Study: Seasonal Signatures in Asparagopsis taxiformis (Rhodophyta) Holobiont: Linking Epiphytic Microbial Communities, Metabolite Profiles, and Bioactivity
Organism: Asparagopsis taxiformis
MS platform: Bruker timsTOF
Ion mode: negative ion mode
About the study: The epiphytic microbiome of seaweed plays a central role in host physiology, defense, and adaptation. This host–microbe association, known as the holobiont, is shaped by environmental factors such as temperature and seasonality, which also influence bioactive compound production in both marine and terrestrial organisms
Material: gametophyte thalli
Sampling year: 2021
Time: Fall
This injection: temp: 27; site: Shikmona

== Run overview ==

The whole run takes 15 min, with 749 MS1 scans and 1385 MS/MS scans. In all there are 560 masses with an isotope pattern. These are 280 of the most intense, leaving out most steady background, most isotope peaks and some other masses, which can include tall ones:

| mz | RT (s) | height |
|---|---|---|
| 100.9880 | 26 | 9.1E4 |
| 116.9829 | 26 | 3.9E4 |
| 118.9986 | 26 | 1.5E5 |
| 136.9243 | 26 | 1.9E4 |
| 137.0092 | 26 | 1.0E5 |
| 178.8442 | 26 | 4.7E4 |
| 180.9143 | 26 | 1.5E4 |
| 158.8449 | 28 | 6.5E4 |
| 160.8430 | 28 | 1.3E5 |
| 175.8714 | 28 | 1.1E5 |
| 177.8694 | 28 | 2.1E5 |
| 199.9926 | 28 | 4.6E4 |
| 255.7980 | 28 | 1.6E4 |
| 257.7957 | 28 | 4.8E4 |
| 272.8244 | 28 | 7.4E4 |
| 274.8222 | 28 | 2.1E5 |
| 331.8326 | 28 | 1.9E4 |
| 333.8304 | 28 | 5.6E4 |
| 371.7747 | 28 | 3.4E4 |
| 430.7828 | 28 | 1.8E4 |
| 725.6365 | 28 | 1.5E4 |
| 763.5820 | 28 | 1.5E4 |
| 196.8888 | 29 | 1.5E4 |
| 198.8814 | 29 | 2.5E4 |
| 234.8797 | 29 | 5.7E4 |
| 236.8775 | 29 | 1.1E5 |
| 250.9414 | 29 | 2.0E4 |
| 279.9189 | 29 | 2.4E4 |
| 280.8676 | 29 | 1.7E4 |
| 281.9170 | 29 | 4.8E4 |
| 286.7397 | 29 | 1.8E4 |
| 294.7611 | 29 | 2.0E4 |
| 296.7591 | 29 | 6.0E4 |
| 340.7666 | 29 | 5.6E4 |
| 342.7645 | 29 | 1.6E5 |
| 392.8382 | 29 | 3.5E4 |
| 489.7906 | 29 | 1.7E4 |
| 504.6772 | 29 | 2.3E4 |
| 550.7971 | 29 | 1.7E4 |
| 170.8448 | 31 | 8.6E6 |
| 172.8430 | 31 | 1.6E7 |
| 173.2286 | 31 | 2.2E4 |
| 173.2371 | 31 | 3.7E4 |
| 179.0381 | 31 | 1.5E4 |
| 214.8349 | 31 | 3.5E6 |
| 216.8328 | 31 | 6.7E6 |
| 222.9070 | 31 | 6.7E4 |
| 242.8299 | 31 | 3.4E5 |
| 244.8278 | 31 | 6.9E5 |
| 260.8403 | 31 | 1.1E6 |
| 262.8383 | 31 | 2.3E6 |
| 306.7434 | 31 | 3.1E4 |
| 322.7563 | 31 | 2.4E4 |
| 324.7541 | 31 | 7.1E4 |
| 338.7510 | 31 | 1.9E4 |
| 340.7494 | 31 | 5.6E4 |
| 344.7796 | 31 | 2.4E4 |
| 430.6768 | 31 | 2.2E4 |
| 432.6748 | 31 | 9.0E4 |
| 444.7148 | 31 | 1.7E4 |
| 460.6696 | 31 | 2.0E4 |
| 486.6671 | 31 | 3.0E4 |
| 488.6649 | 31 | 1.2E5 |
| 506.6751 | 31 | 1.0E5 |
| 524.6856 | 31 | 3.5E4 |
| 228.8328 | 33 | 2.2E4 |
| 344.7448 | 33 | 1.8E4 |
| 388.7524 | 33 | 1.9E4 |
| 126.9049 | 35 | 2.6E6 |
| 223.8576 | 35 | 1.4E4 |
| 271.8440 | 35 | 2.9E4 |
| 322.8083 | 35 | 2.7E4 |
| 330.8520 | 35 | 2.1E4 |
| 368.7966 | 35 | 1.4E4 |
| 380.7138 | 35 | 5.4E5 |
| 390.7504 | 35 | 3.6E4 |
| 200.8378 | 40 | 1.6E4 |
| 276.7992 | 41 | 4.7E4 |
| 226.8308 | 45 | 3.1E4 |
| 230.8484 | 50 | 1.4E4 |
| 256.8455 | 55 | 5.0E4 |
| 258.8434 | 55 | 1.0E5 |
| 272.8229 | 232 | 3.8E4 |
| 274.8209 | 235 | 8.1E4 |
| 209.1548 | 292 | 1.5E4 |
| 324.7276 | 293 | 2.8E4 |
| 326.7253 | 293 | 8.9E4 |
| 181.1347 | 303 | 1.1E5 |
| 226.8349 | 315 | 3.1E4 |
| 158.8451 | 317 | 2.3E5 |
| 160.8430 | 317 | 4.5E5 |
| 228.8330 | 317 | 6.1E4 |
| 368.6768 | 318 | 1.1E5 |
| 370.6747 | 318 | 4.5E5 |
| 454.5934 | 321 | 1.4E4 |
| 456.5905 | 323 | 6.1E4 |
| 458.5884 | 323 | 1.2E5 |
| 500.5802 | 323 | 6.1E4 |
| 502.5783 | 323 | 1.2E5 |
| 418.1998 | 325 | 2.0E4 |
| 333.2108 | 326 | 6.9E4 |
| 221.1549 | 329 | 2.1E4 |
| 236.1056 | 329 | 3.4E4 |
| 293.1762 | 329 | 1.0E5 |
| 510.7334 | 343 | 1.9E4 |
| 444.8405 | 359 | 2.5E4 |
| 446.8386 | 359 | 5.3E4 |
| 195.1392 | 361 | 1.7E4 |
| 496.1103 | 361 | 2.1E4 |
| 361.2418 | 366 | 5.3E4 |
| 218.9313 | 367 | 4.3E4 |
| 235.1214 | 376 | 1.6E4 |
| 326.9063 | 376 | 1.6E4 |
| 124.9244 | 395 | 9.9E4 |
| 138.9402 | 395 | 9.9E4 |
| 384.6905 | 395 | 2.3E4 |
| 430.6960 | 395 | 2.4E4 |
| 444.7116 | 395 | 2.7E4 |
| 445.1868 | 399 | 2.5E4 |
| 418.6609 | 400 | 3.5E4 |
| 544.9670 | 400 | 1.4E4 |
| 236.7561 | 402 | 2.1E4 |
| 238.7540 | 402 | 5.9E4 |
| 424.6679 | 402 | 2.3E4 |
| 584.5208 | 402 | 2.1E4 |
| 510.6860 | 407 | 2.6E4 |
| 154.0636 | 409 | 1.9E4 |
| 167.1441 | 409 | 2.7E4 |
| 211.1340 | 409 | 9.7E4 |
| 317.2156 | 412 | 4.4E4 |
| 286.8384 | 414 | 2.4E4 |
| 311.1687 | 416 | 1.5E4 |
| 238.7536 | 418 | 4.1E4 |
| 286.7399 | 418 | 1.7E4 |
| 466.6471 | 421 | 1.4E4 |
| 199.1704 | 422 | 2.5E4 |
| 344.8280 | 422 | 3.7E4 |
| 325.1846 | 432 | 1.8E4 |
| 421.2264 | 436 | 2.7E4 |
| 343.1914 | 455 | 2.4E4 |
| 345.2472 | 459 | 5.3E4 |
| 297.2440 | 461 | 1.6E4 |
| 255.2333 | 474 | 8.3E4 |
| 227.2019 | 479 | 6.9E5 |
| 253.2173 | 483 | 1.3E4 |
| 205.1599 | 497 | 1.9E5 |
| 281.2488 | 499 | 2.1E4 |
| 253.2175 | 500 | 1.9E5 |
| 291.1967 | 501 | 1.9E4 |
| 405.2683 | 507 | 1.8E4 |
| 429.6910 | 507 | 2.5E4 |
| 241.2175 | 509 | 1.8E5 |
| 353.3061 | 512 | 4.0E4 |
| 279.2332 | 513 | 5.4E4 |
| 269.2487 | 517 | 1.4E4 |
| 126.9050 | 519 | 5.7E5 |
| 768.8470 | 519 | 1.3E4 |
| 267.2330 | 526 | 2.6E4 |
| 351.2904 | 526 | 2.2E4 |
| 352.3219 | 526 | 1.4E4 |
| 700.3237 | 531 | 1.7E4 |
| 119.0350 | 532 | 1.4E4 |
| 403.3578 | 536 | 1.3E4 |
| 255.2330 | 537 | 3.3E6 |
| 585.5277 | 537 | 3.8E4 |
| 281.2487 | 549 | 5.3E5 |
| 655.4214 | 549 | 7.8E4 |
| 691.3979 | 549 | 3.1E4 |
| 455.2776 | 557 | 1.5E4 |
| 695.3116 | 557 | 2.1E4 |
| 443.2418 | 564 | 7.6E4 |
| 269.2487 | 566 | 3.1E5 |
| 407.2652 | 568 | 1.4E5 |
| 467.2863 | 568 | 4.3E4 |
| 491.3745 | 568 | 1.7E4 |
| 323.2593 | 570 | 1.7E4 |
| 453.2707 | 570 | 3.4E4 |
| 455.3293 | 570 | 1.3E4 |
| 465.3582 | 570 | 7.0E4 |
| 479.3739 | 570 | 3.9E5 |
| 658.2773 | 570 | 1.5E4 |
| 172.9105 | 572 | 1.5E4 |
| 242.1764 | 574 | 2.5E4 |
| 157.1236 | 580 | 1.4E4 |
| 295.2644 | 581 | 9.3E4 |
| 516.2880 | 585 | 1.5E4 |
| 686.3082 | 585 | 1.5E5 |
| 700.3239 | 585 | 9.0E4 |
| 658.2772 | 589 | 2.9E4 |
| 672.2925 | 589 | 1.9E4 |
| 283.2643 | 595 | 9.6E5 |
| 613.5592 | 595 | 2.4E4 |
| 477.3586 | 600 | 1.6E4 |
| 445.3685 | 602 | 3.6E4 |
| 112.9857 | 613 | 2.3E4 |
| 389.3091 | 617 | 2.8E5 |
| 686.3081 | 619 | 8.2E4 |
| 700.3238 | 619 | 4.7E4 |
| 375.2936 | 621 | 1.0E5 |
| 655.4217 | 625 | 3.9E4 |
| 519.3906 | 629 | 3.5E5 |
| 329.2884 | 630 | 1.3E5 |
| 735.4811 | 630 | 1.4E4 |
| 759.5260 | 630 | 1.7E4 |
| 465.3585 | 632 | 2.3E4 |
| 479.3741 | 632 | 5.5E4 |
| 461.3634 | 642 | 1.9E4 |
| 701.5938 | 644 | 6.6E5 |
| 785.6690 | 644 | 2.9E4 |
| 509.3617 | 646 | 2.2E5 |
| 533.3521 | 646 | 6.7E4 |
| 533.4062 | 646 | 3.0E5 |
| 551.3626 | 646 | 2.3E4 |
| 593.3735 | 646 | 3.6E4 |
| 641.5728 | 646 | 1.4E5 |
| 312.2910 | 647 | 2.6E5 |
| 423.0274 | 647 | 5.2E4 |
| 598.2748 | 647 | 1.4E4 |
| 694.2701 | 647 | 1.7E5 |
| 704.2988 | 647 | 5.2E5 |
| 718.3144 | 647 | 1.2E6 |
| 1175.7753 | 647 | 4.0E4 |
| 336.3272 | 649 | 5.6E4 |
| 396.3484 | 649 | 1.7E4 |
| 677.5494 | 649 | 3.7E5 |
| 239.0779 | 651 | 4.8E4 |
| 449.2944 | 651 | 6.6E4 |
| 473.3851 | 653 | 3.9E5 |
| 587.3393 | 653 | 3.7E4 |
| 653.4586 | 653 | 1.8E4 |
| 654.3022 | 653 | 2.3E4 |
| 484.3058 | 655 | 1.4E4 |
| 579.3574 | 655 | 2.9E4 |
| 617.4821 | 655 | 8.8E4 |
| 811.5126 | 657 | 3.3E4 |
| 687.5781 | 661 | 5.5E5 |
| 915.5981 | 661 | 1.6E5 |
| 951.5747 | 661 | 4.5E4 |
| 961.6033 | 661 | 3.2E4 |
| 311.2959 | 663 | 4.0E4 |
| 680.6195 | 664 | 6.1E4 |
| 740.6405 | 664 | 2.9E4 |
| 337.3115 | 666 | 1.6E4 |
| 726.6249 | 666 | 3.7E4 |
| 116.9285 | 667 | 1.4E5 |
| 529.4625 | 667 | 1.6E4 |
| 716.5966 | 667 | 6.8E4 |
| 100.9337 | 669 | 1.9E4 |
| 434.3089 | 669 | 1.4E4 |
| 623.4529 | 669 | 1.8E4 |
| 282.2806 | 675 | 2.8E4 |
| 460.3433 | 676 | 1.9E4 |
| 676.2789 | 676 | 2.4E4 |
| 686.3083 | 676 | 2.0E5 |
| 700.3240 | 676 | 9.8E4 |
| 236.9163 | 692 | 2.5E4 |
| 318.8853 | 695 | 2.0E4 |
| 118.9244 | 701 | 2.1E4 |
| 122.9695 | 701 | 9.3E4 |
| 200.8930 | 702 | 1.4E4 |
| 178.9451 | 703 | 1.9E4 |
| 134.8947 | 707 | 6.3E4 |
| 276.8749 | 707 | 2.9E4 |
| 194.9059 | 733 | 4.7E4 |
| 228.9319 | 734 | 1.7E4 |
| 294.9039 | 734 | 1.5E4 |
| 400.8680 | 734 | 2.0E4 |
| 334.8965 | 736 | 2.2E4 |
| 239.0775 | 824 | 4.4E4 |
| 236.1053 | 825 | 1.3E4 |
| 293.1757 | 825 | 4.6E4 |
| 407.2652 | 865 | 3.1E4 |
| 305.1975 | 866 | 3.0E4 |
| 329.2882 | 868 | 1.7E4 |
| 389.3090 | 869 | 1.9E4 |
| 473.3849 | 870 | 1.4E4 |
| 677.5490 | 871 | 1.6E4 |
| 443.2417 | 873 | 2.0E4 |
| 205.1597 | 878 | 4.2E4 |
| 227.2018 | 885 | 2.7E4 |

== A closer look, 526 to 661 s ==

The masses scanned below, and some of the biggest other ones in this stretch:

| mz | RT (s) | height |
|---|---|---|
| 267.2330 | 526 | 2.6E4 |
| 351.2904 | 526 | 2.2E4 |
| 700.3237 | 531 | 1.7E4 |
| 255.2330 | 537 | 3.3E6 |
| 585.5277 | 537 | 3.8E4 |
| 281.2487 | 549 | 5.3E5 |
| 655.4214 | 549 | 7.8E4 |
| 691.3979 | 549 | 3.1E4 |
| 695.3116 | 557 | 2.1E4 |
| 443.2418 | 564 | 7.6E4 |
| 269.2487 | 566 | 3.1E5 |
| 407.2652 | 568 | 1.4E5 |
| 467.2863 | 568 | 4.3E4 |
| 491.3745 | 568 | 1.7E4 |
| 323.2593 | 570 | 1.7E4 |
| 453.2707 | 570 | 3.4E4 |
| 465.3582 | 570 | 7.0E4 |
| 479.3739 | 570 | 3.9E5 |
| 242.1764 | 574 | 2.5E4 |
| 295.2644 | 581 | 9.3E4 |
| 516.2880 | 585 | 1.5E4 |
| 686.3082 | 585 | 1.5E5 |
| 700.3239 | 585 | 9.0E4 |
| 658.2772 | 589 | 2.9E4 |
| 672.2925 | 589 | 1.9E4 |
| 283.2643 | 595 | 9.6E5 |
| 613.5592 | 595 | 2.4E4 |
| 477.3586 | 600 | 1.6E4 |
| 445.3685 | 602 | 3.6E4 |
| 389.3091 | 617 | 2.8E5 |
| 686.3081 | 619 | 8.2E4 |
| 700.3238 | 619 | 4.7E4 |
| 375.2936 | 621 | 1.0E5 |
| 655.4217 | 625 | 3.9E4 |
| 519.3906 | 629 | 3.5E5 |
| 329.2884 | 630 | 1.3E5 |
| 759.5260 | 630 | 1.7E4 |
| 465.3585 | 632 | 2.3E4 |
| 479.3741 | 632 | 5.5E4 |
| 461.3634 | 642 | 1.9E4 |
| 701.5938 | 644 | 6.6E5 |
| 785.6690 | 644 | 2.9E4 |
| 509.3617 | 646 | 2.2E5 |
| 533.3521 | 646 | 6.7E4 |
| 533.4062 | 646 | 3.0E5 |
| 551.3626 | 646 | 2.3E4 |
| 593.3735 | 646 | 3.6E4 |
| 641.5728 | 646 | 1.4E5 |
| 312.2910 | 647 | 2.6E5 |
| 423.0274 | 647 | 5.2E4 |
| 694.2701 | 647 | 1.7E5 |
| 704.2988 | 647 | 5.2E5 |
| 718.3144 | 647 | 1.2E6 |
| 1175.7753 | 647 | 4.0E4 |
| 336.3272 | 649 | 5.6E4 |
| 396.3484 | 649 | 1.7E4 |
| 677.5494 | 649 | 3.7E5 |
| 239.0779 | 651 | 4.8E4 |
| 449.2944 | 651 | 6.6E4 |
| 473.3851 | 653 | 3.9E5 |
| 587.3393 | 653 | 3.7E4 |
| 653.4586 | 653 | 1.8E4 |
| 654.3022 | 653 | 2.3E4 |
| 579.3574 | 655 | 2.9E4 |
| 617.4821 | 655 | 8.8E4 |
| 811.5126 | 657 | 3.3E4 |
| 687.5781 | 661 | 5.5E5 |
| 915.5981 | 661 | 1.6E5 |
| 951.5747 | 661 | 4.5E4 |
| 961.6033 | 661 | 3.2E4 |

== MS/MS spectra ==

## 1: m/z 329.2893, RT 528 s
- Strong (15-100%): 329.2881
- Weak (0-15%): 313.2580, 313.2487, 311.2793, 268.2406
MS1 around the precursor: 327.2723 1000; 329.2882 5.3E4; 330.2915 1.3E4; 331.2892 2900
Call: Best ion formula, uncertain: C20H41OS-. This scan alone may not settle the call.
Annotated peaks:
- 311.2793 C20H39S- (H2O lost)
- 313.2580 C19H37OS- (CH4 lost)
- 329.2881 C20H41OS- precursor

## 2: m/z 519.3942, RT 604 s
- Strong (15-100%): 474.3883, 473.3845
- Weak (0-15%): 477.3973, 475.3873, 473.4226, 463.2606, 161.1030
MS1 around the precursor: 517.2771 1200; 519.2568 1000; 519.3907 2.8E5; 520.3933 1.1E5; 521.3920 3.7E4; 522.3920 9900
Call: Best ion formula, uncertain: C34H51N2O2-. This scan alone may not settle the call.

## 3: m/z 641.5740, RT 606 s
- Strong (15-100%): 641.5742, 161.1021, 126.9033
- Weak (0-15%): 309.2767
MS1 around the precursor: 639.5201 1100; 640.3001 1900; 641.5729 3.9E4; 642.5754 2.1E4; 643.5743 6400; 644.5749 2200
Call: Ion formula C39H77O6-; adduct and structure open. This scan alone may not settle the call.

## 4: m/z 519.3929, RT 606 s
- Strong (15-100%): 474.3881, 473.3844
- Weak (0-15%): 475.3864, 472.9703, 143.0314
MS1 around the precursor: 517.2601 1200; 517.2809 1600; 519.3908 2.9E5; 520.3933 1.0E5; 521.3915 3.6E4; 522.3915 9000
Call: Ion formula C28H55O8-; adduct and structure open. This scan alone may not settle the call.
Annotated peaks:
- 473.3844 C27H53O6- (CH2O2 lost)

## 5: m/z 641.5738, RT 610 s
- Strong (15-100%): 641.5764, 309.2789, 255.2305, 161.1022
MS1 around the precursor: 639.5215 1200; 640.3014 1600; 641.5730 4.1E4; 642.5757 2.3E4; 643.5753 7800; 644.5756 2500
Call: Best ion formula, uncertain: C39H77O6-. This scan alone may not settle the call.

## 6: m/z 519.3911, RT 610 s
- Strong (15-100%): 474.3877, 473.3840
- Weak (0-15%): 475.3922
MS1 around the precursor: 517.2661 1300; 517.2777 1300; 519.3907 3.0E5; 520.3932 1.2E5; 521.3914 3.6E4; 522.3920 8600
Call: Best ion formula, uncertain: C28H55O8-.
Annotated peaks:
- 473.3840 C27H53O6- (CH2O2 lost)

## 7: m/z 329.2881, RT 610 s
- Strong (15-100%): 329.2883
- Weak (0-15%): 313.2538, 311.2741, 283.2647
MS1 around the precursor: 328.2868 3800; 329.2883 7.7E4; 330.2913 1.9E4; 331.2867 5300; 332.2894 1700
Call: Best ion formula, uncertain: C20H41OS-. This scan alone may not settle the call.

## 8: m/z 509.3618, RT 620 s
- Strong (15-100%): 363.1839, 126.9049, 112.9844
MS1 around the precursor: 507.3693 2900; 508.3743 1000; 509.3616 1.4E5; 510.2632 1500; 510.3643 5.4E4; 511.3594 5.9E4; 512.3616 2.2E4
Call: Best ion formula, uncertain: C27H54ClO6-. Another ion of the same compound would help confirm this. Some main peaks are unassigned, so the spectrum may be mixed.

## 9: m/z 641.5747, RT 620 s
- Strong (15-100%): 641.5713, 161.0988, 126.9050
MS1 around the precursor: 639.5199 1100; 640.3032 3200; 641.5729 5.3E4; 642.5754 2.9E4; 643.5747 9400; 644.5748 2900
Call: Ion formula C39H77O6-; adduct and structure open. This scan alone may not settle the call.

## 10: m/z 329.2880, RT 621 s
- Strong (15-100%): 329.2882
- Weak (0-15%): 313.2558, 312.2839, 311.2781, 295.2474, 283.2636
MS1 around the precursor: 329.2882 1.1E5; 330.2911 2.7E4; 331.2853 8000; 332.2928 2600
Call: Best ion formula, uncertain: C20H41OS-. This scan alone may not settle the call.

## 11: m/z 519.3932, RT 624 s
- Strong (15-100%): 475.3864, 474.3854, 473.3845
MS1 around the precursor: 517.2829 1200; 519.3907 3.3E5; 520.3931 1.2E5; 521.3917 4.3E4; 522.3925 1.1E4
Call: Ion formula C28H55O8-; adduct and structure open. This scan alone may not settle the call.
Annotated peaks:
- 473.3845 C27H53O6- (CH2O2 lost)

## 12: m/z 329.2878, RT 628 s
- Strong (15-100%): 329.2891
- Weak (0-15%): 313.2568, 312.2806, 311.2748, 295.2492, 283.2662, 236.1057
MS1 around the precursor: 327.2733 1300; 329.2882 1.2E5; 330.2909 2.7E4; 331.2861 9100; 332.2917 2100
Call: Best ion formula, uncertain: C20H41OS-. This scan alone may not settle the call.

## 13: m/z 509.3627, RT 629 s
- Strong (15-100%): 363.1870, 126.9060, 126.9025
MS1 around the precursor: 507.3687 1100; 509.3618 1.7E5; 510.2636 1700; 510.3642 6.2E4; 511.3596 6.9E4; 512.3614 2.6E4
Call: Best ion formula, uncertain: C33H49O4-. This scan alone may not settle the call. Some main peaks are unassigned, so the spectrum may be mixed.

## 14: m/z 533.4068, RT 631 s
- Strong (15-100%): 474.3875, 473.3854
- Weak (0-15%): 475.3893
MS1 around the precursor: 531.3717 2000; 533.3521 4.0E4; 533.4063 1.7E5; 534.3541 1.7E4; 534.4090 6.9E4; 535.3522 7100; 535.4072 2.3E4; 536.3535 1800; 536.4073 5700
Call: Best ion formula, uncertain: C29H57O8-. Another ion of the same compound would help confirm this.
Annotated peaks:
- 473.3854 C27H53O6- (C2H4O2 lost)

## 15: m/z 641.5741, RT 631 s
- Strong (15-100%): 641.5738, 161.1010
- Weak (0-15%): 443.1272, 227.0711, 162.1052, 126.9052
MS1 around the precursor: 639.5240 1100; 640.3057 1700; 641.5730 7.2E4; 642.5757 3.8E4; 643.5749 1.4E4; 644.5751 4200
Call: Best ion formula, uncertain: C39H77O6-. This scan alone may not settle the call.

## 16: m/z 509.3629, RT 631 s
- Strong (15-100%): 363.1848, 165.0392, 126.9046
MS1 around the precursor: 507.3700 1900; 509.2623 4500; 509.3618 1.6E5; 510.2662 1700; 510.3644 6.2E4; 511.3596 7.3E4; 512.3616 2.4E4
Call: Best ion formula, uncertain: C33H49O4-. This scan alone may not settle the call. Some main peaks are unassigned, so the spectrum may be mixed.

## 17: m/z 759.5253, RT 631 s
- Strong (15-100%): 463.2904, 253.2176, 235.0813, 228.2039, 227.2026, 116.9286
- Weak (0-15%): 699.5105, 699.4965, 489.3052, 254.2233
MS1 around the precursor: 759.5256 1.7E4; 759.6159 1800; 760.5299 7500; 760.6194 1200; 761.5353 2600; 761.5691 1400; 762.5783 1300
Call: Best ion formula, uncertain: C41H75O12-.
Annotated peaks:
- 227.2026 C14H27O2-
- 253.2176 C16H29O2-
- 463.2904 C23H43O9-
- 489.3052 C25H45O9-

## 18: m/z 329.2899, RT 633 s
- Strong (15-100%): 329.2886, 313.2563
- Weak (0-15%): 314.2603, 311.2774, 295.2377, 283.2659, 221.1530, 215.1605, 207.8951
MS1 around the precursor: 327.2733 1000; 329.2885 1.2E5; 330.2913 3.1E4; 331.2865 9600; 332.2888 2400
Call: Best ion formula, uncertain: C19H38NO3-. The selected precursor is its M+1 isotope peak.

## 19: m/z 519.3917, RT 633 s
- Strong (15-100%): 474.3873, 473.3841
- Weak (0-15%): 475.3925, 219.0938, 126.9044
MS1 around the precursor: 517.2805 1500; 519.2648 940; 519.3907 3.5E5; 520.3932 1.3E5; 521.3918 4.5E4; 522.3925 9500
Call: Best ion formula, uncertain: C28H55O8-.
Annotated peaks:
- 473.3841 C27H53O6- (CH2O2 lost)

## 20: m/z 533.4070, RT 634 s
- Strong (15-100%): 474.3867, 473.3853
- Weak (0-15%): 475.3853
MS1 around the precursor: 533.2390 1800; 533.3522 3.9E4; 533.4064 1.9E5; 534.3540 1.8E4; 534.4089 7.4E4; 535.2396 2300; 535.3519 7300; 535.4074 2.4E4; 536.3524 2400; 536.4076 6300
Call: Best ion formula, uncertain: C29H57O8-. Another ion of the same compound would help confirm this.
Annotated peaks:
- 473.3853 C27H53O6- (C2H4O2 lost)

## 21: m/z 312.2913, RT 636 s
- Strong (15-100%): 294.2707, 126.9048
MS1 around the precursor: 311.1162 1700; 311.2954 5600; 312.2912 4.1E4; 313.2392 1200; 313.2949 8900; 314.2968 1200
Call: Ion formula C19H38NO2-; adduct and structure open. This scan alone may not settle the call. Some main peaks are unassigned, so the spectrum may be mixed.

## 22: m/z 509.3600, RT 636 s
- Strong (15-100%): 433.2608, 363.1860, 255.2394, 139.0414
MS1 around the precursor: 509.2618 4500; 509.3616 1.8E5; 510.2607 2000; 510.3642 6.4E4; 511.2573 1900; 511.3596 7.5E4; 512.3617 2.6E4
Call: Best ion formula, uncertain: C27H54ClO6-. Another ion of the same compound would help confirm this. Some main peaks are unassigned, so the spectrum may be mixed.

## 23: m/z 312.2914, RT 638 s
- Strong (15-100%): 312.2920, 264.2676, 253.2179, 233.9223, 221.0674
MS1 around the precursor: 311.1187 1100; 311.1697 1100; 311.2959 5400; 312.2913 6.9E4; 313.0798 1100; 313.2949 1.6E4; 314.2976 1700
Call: Ion formula C19H38NO2-; adduct and structure open. This scan alone may not settle the call.

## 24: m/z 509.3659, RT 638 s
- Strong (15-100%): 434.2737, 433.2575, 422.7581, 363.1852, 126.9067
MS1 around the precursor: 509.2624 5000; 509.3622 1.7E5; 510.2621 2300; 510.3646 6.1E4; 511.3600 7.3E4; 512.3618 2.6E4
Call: Best ion formula, uncertain: C33H49O4-. This scan alone may not settle the call. Some main peaks are unassigned, so the spectrum may be mixed.

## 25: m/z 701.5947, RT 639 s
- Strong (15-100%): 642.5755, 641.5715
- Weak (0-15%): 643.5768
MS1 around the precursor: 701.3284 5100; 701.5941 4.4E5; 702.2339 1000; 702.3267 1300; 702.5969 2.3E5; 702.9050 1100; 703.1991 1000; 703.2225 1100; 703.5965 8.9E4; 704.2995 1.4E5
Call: Best ion formula, uncertain: C41H81O8-. Another ion of the same compound would help confirm this.
Annotated peaks:
- 641.5715 C39H77O6- (C2H4O2 lost)

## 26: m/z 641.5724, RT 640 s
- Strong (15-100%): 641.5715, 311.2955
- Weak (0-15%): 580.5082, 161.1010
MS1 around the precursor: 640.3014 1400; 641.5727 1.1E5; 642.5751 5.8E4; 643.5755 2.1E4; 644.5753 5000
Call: Comes out with scan 25, and the two masses fit one molecule, C39H78O6, as [M+CH3COO]- there and [M-H]- here. That would make the ion C39H77O6-.
Annotated peaks:
- 311.2955 C20H39O2-
- 641.5715 C39H77O6- precursor

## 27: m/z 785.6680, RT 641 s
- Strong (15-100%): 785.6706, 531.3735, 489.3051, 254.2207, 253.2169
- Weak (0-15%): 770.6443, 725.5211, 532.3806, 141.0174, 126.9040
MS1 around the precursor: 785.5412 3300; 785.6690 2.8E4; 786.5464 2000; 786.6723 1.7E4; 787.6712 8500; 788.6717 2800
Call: Best ion formula, uncertain: C50H89O6-. This scan alone may not settle the call.
Annotated peaks:
- 253.2169 C16H29O2-
- 770.6443 C49H86O6-•
- 785.6706 C50H89O6- precursor

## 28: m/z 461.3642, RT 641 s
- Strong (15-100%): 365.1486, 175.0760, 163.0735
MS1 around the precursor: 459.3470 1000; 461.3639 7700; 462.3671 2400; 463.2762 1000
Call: Best ion formula, uncertain: C29H49O4-. Likely class: Prenol lipids.
Ranked candidates for C29H50O4 [M-H]-:
- Alpha-Tocospiro A, CC(=O)C1(O)C(C)=C(C)C(=O)C12CCC(C)(CCCC(C)CCCC(C)CCCC(C)C)O2: 0.37
- CC(=O)C12OC(C)(CCCC(C)CCCC(C)CCCC(C)C)CCC1(O)C(=O)C(C)=C2C: 0.03
- other: 0.60
Annotated peaks:
- 175.0760 C11H11O2-

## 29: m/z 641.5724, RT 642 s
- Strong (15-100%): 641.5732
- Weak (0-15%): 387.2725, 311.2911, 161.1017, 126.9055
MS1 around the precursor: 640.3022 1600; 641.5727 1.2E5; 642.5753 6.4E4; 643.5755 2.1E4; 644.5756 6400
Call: Elutes with scan 25, and the two masses fit one molecule, C39H78O6, as [M+CH3COO]- there and [M-H]- here. So this ion is probably C39H77O6-.

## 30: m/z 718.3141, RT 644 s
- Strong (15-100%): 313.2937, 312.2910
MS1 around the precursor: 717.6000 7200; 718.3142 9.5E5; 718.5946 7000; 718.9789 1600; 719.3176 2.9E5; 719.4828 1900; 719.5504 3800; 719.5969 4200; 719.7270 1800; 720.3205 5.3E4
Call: Formula: undetermined. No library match.

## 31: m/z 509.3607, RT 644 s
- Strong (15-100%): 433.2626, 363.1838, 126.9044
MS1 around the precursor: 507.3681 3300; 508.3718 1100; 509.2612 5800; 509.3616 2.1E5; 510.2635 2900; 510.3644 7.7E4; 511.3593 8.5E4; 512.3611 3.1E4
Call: Best ion formula, uncertain: C27H54ClO6-. Another ion of the same compound would help confirm this. Some main peaks are unassigned, so the spectrum may be mixed.

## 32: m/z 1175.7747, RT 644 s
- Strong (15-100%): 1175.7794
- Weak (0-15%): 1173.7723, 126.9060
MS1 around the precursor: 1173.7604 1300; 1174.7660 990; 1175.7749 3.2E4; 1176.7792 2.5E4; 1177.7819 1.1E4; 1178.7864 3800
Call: Best ion formula, uncertain: C66H112O15P-. This scan alone may not settle the call.

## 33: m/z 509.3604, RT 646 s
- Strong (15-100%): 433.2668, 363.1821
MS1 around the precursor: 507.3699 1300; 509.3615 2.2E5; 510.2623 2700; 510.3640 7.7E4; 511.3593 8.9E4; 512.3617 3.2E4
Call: Best ion formula, uncertain: C27H54ClO6-. Another ion of the same compound would help confirm this. Some main peaks are unassigned, so the spectrum may be mixed.

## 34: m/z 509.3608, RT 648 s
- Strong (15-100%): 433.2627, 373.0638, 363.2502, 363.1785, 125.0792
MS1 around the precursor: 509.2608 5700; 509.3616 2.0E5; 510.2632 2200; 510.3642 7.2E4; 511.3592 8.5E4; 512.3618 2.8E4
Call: Best ion formula, uncertain: C27H54ClO6-. Another ion of the same compound would help confirm this. Some main peaks are unassigned, so the spectrum may be mixed.

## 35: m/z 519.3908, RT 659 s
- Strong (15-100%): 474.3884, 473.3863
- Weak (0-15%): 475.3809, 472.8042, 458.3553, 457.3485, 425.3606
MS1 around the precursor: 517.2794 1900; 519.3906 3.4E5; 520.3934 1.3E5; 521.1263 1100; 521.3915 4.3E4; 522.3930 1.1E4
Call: Best ion formula, uncertain: C28H55O8-. This scan alone may not settle the call.
Annotated peaks:
- 473.3863 C27H53O6- (CH2O2 lost)

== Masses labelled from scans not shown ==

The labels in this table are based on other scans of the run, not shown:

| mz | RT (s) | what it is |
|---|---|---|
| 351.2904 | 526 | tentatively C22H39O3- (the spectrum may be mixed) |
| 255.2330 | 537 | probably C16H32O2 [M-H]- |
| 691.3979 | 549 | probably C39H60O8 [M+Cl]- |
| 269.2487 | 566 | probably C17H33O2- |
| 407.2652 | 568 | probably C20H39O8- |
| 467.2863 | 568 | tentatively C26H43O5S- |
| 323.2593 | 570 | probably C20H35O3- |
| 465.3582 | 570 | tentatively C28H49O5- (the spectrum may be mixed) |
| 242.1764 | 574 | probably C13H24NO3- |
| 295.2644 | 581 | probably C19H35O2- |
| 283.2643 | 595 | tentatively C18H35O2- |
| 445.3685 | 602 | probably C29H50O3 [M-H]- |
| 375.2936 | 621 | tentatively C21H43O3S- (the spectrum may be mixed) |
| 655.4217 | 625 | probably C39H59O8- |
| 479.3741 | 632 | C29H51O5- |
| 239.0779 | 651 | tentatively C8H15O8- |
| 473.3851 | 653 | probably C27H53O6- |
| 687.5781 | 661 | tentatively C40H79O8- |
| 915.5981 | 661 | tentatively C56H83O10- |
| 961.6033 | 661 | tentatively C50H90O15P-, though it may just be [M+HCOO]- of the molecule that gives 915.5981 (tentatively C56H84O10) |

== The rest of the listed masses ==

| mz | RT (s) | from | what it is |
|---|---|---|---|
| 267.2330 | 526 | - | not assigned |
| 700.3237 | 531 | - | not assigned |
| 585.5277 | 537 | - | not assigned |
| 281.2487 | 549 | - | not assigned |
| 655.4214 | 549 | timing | probably [M-H]- of the molecule that gives 691.3979 (C39H60O8) |
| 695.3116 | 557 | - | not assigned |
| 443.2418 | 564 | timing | probably [M+Cl]- of the molecule that gives 407.2652 (C20H40O8) |
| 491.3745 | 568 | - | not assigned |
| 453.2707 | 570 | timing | probably [M+HCOO]- of the molecule that gives 407.2652 (C20H40O8) |
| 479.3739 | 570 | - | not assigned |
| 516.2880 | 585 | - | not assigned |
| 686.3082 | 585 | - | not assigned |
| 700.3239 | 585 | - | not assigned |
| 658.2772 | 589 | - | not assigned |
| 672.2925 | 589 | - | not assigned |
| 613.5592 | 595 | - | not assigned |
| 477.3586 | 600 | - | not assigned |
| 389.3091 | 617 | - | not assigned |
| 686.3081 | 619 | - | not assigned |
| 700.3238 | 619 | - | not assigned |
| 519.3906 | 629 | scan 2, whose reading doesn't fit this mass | not assigned |
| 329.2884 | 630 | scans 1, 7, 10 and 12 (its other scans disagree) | tentatively C20H41OS- |
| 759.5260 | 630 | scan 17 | tentatively C41H75O12- |
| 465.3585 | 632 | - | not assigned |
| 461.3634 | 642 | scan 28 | tentatively C29H49O4- |
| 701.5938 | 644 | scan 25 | tentatively C41H81O8-, which with 641.5728 and 677.5494 fits [M+CH3COO]- of C39H78O6 |
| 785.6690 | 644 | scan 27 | tentatively C50H89O6- |
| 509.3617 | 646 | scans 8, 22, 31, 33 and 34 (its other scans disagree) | tentatively C27H54ClO6- (the spectrum may be mixed) |
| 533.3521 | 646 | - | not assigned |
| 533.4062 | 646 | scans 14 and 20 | tentatively C29H57O8- |
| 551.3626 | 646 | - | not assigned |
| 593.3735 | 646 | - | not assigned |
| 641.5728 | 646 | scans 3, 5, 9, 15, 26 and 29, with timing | probably [M-H]- of the molecule that gives 701.5938 (tentatively C39H78O6) |
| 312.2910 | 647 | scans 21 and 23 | probably C19H38NO2- (the spectrum may be mixed) |
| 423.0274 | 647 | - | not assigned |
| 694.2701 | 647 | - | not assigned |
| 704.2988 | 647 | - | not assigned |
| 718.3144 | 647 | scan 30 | not assigned |
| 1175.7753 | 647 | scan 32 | tentatively C66H112O15P- |
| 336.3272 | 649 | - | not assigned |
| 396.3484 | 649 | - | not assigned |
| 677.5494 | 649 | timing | probably [M+Cl]- of the molecule that gives 701.5938 (tentatively C39H78O6) |
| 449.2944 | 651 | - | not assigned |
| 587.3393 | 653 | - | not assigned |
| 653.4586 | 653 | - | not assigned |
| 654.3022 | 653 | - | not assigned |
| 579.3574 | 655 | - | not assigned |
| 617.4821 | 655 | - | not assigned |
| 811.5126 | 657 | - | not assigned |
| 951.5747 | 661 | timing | probably [M+Cl]- of the molecule that gives 915.5981 (tentatively C56H84O10) |

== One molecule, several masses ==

- At 549 s, 2 masses probably come from one molecule, C39H60O8: 691.3979 [M+Cl]- and 655.4214 [M-H]-.
- At 568 s, 3 masses probably come from one molecule, C20H40O8: 407.2652 [M-H]-, 453.2707 [M+HCOO]- and 443.2418 [M+Cl]-.
- At 644 s, 3 masses probably come from one molecule, C39H78O6: 701.5938 [M+CH3COO]-, 641.5728 [M-H]- and 677.5494 [M+Cl]-.
- At 661 s, 2 masses probably come from one molecule, C56H84O10: 915.5981 [M-H]- and 951.5747 [M+Cl]-.